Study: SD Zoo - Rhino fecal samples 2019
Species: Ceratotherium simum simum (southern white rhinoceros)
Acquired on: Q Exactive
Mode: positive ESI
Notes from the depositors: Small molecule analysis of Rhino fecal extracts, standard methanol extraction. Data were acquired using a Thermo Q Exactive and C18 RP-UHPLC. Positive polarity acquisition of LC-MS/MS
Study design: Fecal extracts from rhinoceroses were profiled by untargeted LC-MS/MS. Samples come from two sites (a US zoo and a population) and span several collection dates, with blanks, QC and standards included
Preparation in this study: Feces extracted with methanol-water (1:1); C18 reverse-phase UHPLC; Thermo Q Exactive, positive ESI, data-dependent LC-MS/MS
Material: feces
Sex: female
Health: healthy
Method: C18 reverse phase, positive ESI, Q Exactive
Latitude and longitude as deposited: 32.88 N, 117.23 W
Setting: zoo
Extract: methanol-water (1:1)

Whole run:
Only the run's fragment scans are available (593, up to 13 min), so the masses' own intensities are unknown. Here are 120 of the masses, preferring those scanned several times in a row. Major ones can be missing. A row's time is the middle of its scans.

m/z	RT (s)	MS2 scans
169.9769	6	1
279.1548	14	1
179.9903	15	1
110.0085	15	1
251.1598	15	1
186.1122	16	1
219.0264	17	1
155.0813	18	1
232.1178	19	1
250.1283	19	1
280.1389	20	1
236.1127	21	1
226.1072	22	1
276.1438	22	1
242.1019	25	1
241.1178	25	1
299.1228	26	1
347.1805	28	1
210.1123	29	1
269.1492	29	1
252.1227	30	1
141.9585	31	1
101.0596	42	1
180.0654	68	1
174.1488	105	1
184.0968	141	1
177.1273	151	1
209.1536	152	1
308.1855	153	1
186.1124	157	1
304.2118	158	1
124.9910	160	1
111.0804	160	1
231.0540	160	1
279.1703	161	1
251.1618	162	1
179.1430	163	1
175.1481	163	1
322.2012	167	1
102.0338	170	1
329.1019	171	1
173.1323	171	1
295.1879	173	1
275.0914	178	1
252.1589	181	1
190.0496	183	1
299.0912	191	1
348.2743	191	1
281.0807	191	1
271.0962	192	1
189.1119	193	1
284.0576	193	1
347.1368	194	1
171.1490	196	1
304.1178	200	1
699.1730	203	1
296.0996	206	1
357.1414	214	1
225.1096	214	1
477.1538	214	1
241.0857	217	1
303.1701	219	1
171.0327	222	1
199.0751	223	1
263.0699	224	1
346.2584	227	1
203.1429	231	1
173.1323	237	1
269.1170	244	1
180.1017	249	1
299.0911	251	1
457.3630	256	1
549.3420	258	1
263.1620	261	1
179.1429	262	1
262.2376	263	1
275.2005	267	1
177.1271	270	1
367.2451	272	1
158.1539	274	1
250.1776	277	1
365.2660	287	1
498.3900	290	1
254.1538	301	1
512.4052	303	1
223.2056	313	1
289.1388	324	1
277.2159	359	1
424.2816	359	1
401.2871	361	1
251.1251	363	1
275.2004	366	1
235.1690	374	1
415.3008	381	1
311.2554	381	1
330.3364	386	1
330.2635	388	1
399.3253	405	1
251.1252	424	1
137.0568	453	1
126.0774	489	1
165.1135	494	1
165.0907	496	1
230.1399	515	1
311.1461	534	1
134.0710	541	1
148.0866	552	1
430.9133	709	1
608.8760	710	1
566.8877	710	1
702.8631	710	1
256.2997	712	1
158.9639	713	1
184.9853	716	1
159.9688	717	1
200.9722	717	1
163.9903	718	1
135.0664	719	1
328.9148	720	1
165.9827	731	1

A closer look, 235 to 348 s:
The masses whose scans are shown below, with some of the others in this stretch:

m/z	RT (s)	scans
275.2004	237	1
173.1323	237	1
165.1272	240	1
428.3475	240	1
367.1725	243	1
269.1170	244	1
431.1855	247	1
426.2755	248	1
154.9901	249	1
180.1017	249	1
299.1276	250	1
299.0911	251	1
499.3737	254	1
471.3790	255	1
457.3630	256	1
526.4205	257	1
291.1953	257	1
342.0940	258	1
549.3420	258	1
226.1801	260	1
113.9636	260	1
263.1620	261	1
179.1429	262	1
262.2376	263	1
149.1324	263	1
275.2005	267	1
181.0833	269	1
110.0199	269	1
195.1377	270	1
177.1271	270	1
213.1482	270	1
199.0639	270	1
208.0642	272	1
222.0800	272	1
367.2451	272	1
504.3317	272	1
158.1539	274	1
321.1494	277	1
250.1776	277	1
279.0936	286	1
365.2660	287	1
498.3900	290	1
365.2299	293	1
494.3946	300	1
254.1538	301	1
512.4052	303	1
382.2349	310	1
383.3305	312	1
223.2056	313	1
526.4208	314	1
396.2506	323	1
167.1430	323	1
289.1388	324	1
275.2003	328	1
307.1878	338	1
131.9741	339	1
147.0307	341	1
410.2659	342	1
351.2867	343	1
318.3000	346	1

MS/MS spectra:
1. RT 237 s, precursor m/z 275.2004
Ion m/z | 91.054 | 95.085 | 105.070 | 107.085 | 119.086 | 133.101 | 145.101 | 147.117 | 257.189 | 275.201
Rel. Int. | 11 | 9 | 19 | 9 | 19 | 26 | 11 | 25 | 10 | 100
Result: The ion is C18H27O2+. (p = 1.00).
Peaks:
- 91.054 C7H7+ (C11H20O2 lost)
- 95.085 C7H11+ (C11H16O2 lost)
- 105.070 C8H9+ (C10H18O2 lost)
- 107.085 C8H11+ (C10H16O2 lost)
- 119.086 C9H11+ (C9H16O2 lost)
- 133.101 C10H13+ (C8H14O2 lost)
- 145.101 C11H13+ (C7H14O2 lost)
- 147.117 C11H15+ (C7H12O2 lost)
- 257.189 C18H25O+ (H2O lost)
- 275.201 C18H27O2+ (precursor)

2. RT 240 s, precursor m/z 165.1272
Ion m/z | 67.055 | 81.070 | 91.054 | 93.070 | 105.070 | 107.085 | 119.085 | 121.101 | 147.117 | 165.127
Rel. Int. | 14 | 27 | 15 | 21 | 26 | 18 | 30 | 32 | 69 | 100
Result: The ion is C11H17O+. (p = 1.00).
Peaks:
- 67.055 C5H7+ (C6H10O lost)
- 81.070 C6H9+ (C5H8O lost)
- 91.054 C7H7+ (C4H10O lost)
- 93.070 C7H9+ (C4H8O lost)
- 105.070 C8H9+ (C3H8O lost)
- 107.085 C8H11+ (C3H6O lost)
- 119.085 C9H11+ (C2H6O lost)
- 121.101 C9H13+ (C2H4O lost)
- 147.117 C11H15+ (H2O lost)
- 165.127 C11H17O+ (precursor)

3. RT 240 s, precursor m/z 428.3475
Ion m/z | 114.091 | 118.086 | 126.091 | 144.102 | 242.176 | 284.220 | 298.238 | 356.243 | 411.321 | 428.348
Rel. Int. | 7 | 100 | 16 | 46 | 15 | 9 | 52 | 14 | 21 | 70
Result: Ion formula probably C23H46N3O4+. (p = 0.82).
Chance of each structure for C23H45N3O4 [M+H]+:
- CC(=O)NCCCCNCCCNC(=O)CCCCCCCCCCCCC(=O)O (in silico): 0.18
- something else: 0.82
Peaks:
- 114.091 C6H12NO+
- 118.086 C5H12NO2+
- 126.091 C7H12NO+
- 144.102 C7H14NO2+
- 242.176 C13H24NO3+ (C10H22N2O lost)
- 298.238 C17H32NO3+ (C6H14N2O lost)
- 411.321 C23H43N2O4+ (NH3 lost)
- 428.348 C23H46N3O4+ (precursor)

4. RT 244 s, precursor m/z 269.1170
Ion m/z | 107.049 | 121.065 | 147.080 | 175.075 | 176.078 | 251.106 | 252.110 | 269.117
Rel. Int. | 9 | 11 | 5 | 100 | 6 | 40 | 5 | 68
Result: The ion is C17H17O3+. (p = 1.00).
Peaks:
- 107.049 C7H7O+ (C10H10O2 lost)
- 121.065 C8H9O+ (C9H8O2 lost)
- 147.080 C10H11O+ (C7H6O2 lost)
- 175.075 C11H11O2+ (C6H6O lost)
- 251.106 C17H15O2+ (H2O lost)
- 269.117 C17H17O3+ (precursor)

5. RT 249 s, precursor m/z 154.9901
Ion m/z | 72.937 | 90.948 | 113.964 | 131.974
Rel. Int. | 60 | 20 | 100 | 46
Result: Reads as inorganic or metal-containing ion. (p = 0.80)

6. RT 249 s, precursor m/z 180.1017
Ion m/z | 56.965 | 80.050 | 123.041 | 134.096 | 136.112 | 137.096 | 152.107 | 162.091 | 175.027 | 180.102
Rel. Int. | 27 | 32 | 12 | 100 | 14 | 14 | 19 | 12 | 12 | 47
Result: C10H14NO2+; most likely C10H13NO2 as [M+H]+. No structure assigned. (p = 0.71).
Peaks:
- 80.050 C5H6N+ (C5H8O2 lost)
- 134.096 C9H12N+ (CH2O2 lost)
- 136.112 C9H14N+ (CO2 lost)
- 137.096 C9H13O+ (HNCO lost)
- 152.107 C9H14NO+ (CO lost)
- 162.091 C10H12NO+ (H2O lost)
- 180.102 C10H14NO2+ (precursor)

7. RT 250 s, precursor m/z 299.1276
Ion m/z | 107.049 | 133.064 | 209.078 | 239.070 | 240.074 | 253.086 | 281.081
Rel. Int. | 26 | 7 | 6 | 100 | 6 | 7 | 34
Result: [M+H]+ of C18H18O4, probably Enterolactone, O=C1OCC(Cc2cccc(O)c2)C1Cc1cccc(O)c1. (p = 0.79).
Chance of each structure for C18H18O4 [M+H]+:
- Enterolactone, O=C1OCC(Cc2cccc(O)c2)C1Cc1cccc(O)c1: 0.79
- something else: 0.21
Peaks:
- 107.049 C7H7O+ (piece *Cc1cccc(O)c1)
- 133.064 C9H9O+ (C9H10O3 lost)
- 239.070 C15H11O3+ (C3H8O lost)
- 253.086 C16H13O3+ (C2H6O lost)

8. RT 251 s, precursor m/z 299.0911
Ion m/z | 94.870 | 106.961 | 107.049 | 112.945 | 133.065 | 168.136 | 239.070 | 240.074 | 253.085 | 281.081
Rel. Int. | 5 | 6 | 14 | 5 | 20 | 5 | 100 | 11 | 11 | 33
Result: C17H15O5+; most likely C17H14O5 as [M+H]+. No structure assigned. (p = 0.89).
Chance of each structure for C17H14O5 [M+H]+:
- 3-(1,8-dihydroxy-9-oxo-10H-anthracen-2-yl)propanoic acid, O=C(O)CCc1ccc2c(c1O)C(=O)c1c(O)cccc1C2: 0.12
- something else: 0.88
Peaks:
- 107.049 C7H7O+ (C10H8O4 lost)
- 133.065 C9H9O+ (C8H6O4 lost)
- 239.070 C15H11O3+ (C2H4O2 lost)
- 253.085 C16H13O3+ (CH2O2 lost)
- 281.081 C17H13O4+ (H2O lost)

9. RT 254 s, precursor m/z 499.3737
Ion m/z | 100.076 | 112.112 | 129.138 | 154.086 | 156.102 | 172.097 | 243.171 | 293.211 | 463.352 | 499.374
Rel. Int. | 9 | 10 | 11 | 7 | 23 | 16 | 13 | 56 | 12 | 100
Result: The ion is C27H51N2O6+. (p = 0.95). Class: Fatty Acyls.
Peaks:
- 100.076 C5H10NO+
- 112.112 C7H14N+
- 129.138 C7H17N2+
- 154.086 C8H12NO2+
- 156.102 C8H14NO2+
- 172.097 C8H14NO3+
- 243.171 C12H23N2O3+
- 293.211 C18H29O3+
- 463.352 C27H47N2O4+ (2 H2O lost)
- 499.374 C27H51N2O6+ (precursor)

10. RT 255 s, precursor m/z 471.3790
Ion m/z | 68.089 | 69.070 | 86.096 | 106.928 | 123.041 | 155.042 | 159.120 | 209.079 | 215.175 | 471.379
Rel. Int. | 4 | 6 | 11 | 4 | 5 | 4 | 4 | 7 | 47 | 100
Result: Ion formula probably C26H51N2O5+. (p = 0.53).
Peaks:
- 69.070 C5H9+
- 86.096 C5H12N+
- 215.175 C11H23N2O2+
- 471.379 C26H51N2O5+ (precursor)

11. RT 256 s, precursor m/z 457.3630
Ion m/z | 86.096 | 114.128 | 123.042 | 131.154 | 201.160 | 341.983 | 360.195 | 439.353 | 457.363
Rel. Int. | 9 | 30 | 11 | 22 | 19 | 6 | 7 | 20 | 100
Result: Level 4: C25H48N2O5 | [M+H]+.
Peaks:
- 86.096 C5H12N+
- 114.128 C7H16N+
- 131.154 C7H19N2+
- 201.160 C10H21N2O2+
- 439.353 C25H47N2O4+ (H2O lost)
- 457.363 C25H49N2O5+ (precursor)

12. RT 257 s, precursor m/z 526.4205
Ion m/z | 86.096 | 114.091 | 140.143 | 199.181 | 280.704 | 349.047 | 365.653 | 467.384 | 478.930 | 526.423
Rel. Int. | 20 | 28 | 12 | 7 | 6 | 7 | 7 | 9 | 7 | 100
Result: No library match. Formula candidates: C29H56N3O5+ 0.20. By mass alone: 140.143 C9H18N+, 114.091 C6H12NO+, 86.096 C5H12N+. Commonly read as 86.096 (leucine or isoleucine immonium), though other structures fit.

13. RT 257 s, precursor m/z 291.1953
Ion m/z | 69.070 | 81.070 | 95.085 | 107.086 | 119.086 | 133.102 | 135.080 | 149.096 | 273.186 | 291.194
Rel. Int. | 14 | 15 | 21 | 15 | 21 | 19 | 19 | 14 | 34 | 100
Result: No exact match. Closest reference: FA 18:2;O3 ([M+H-2H2O]+ 293.2111), shifted by -2.0157 (-H2). Ion formula C18H27O3+. The formula is firmer than the structure.
Peaks:
- 69.070 C5H9+
- 81.070 C6H9+
- 95.085 C7H11+ (C11H16O3 lost)
- 107.086 C8H11+ (C10H16O3 lost)
- 119.086 C9H11+ (C9H16O3 lost)
- 133.102 C10H13+ (C8H14O3 lost)
- 135.080 C9H11O+ (C9H16O2 lost)
- 149.096 C10H13O+ (C8H14O2 lost)
- 273.186 C18H25O2+ (H2O lost)
- 291.194 C18H27O3+ (precursor)

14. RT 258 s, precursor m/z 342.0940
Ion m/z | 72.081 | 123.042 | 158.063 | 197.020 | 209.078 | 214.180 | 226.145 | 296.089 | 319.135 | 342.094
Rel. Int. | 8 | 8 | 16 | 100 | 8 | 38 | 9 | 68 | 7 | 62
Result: C14H20N3O3S2+; most likely C14H19N3O3S2 as [M+H]+. No structure assigned. (p = 0.94).
Chance of each structure for C14H19N3O3S2 [M+H]+:
- CCc1nc(C2=NC(C(=O)NC(C(=O)O)C(C)C)CS2)cs1 (in silico): 0.11
- something else: 0.89
Peaks:
- 72.081 C4H10N+
- 158.063 C7H12NOS+ (C7H8N2O2S lost)
- 197.020 C8H9N2S2+ (C6H11NO3 lost)
- 296.089 C13H18N3OS2+ (CH2O2 lost)
- 342.094 C14H20N3O3S2+ (precursor)

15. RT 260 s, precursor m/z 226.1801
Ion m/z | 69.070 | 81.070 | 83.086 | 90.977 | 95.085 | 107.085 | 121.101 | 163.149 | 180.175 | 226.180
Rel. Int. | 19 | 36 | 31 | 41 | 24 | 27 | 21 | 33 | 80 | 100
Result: The ion is C13H24NO2+. (p = 1.00).
Peaks:
- 69.070 C5H9+ (C8H15NO2 lost)
- 81.070 C6H9+ (C7H15NO2 lost)
- 83.086 C6H11+ (C7H13NO2 lost)
- 95.085 C7H11+ (C6H13NO2 lost)
- 107.085 C8H11+ (C5H13NO2 lost)
- 121.101 C9H13+ (C4H11NO2 lost)
- 163.149 C12H19+ (CH5NO2 lost)
- 180.175 C12H22N+ (CH2O2 lost)
- 226.180 C13H24NO2+ (precursor)

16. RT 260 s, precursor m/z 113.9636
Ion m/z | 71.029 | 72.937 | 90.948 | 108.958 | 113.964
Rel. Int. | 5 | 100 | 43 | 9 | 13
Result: Likely iron adduct ion: FeC2H4NO+. (p = 0.97)

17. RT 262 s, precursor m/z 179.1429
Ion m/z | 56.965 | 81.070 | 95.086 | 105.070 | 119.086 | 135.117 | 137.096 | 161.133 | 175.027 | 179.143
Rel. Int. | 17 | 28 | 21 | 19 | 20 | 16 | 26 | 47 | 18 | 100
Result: The ion is C12H19O+. (p = 1.00).
Peaks:
- 81.070 C6H9+ (C6H10O lost)
- 95.086 C7H11+ (C5H8O lost)
- 105.070 C8H9+ (C4H10O lost)
- 119.086 C9H11+ (C3H8O lost)
- 135.117 C10H15+ (C2H4O lost)
- 137.096 C9H13O+ (C3H6 lost)
- 161.133 C12H17+ (H2O lost)
- 179.143 C12H19O+ (precursor)

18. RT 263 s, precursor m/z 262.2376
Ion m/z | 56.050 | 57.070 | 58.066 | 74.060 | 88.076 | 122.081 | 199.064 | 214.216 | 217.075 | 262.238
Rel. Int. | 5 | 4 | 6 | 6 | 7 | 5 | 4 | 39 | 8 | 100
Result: Tentatively N,N-bis(2-hydroxyethyl)decan-1-amine oxide, CCCCCCCCCC[N+]([O-])(CCO)CCO or a related isomer (C14H31NO3, [M+H]+). (p = 0.63).
Peaks:
- 56.050 C3H6N+
- 57.070 C4H9+
- 58.066 C3H8N+
- 74.060 C3H8NO+ (C11H24O2 lost)
- 88.076 C4H10NO+ (C10H22O2 lost)
- 122.081 C4H12NO3+ (C10H20 lost)
- 214.216 C13H28NO+ (CH4O2 lost)
- 262.238 C14H32NO3+ (precursor)

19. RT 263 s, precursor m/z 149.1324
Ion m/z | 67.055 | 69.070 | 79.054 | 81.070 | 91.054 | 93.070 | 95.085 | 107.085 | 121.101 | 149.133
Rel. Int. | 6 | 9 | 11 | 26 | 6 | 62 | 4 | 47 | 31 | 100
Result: The ion is C11H17+. (p = 1.00).
Peaks:
- 67.055 C5H7+ (C6H10 lost)
- 69.070 C5H9+ (C6H8 lost)
- 79.054 C6H7+ (C5H10 lost)
- 81.070 C6H9+ (C5H8 lost)
- 91.054 C7H7+ (C4H10 lost)
- 93.070 C7H9+ (C4H8 lost)
- 95.085 C7H11+ (C4H6 lost)
- 107.085 C8H11+ (C3H6 lost)
- 121.101 C9H13+ (C2H4 lost)
- 149.133 C11H17+ (precursor)

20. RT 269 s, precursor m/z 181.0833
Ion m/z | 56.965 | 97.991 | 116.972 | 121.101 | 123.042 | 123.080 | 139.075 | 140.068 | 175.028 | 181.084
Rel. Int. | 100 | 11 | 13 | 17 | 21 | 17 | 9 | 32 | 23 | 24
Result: Ion formula probably C8H14NaO3+. Possibly formed in the source. Some main peaks are unassigned, so the spectrum may be mixed.

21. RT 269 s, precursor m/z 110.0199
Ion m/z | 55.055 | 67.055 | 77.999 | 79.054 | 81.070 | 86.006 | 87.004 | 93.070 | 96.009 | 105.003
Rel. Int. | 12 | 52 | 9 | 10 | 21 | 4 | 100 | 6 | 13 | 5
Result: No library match. No confident formula.

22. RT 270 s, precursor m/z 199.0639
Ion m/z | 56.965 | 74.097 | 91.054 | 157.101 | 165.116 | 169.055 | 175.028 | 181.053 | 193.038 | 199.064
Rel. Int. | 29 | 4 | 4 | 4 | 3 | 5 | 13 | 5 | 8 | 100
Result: Likely calcium adduct ion: CaC8H15O3+. (p = 0.63)

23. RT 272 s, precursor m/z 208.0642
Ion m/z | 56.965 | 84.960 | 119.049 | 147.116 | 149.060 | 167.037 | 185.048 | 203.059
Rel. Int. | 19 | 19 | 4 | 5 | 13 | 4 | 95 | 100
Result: Likely calcium adduct ion: CaC9H14NO2+. (p = 0.76)

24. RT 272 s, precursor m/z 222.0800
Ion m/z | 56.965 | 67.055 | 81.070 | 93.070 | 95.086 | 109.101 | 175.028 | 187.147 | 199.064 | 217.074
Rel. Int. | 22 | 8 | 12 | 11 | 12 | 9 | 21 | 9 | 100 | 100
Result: Likely calcium adduct ion: CaC10H16NO2+. (p = 0.53)

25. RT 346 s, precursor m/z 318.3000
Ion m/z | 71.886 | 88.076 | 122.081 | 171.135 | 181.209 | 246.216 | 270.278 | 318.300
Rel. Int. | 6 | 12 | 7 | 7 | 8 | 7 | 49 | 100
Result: The ion is C18H40NO3+. (p = 0.99).
Chance of each structure for C18H39NO3 [M+H]+:
- N,N-bis(2-hydroxyethyl)tetradecan-1-amine oxide, CCCCCCCCCCCCCC[N+]([O-])(CCO)CCO: 0.27
- something else: 0.73
Peaks:
- 88.076 C4H10NO+
- 122.081 C4H12NO3+ (C14H28 lost)
- 270.278 C17H36NO+ (CH4O2 lost)
- 318.300 C18H40NO3+ (precursor)

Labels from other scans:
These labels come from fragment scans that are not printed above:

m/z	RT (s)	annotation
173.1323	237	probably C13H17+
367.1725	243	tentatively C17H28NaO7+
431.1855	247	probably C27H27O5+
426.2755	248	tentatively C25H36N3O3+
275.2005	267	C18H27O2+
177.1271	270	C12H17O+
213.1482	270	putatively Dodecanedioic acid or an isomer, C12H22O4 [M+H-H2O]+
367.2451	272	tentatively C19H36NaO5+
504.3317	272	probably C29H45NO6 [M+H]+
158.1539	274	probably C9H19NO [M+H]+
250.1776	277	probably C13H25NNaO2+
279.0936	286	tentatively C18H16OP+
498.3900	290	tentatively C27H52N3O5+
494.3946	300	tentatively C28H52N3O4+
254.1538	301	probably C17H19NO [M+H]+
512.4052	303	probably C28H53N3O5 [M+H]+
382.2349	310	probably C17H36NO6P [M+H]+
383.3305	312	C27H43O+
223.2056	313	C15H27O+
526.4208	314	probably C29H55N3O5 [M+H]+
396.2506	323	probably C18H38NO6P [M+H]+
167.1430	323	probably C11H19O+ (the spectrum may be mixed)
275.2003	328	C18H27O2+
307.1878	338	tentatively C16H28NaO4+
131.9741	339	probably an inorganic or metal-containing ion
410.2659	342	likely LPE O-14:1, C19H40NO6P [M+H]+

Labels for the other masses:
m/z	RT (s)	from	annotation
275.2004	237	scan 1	C18H27O2+
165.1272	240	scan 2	C11H17O+
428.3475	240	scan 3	tentatively C23H46N3O4+
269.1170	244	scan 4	C17H17O3+
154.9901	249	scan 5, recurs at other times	probably an inorganic or metal-containing ion (perhaps background, or a peak's tail)
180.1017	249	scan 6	probably C10H13NO2 [M+H]+
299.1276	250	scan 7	likely Enterolactone, C18H18O4 [M+H]+
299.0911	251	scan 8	probably C17H14O5 [M+H]+
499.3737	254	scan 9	C27H51N2O6+
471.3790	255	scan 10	tentatively C26H51N2O5+
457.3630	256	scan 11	probably C25H48N2O5 [M+H]+
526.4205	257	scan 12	unlabelled
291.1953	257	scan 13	C18H27O3+
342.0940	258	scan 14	probably C14H19N3O3S2 [M+H]+
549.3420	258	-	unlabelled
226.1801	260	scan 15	C13H24NO2+
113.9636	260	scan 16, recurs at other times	probably an iron adduct ion (perhaps background, or a peak's tail)
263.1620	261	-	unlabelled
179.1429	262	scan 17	C12H19O+
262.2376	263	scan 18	tentatively N,N-bis(2-hydroxyethyl)decan-1-amine oxide or an isomer, C14H31NO3 [M+H]+, usually a lab contaminant
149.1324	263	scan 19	C11H17+
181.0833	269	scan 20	tentatively C8H14NaO3+ (the spectrum may be mixed)
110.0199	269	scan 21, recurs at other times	unlabelled (perhaps background, or a peak's tail)
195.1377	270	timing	probably [M+H-2H2O]+ of the molecule that gives 213.1482 (putatively Dodecanedioic acid or an isomer)
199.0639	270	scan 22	probably a calcium adduct ion
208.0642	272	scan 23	probably a calcium adduct ion
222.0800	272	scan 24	probably a calcium adduct ion
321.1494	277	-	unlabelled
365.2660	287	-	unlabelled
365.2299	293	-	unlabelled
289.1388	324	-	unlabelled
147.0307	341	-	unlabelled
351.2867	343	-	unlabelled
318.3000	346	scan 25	C18H40NO3+

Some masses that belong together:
- At 270 s, 2 masses probably come from one molecule, putatively Dodecanedioic acid or an isomer (C12H22O4): 213.1482 [M+H-H2O]+ and 195.1377 [M+H-2H2O]+.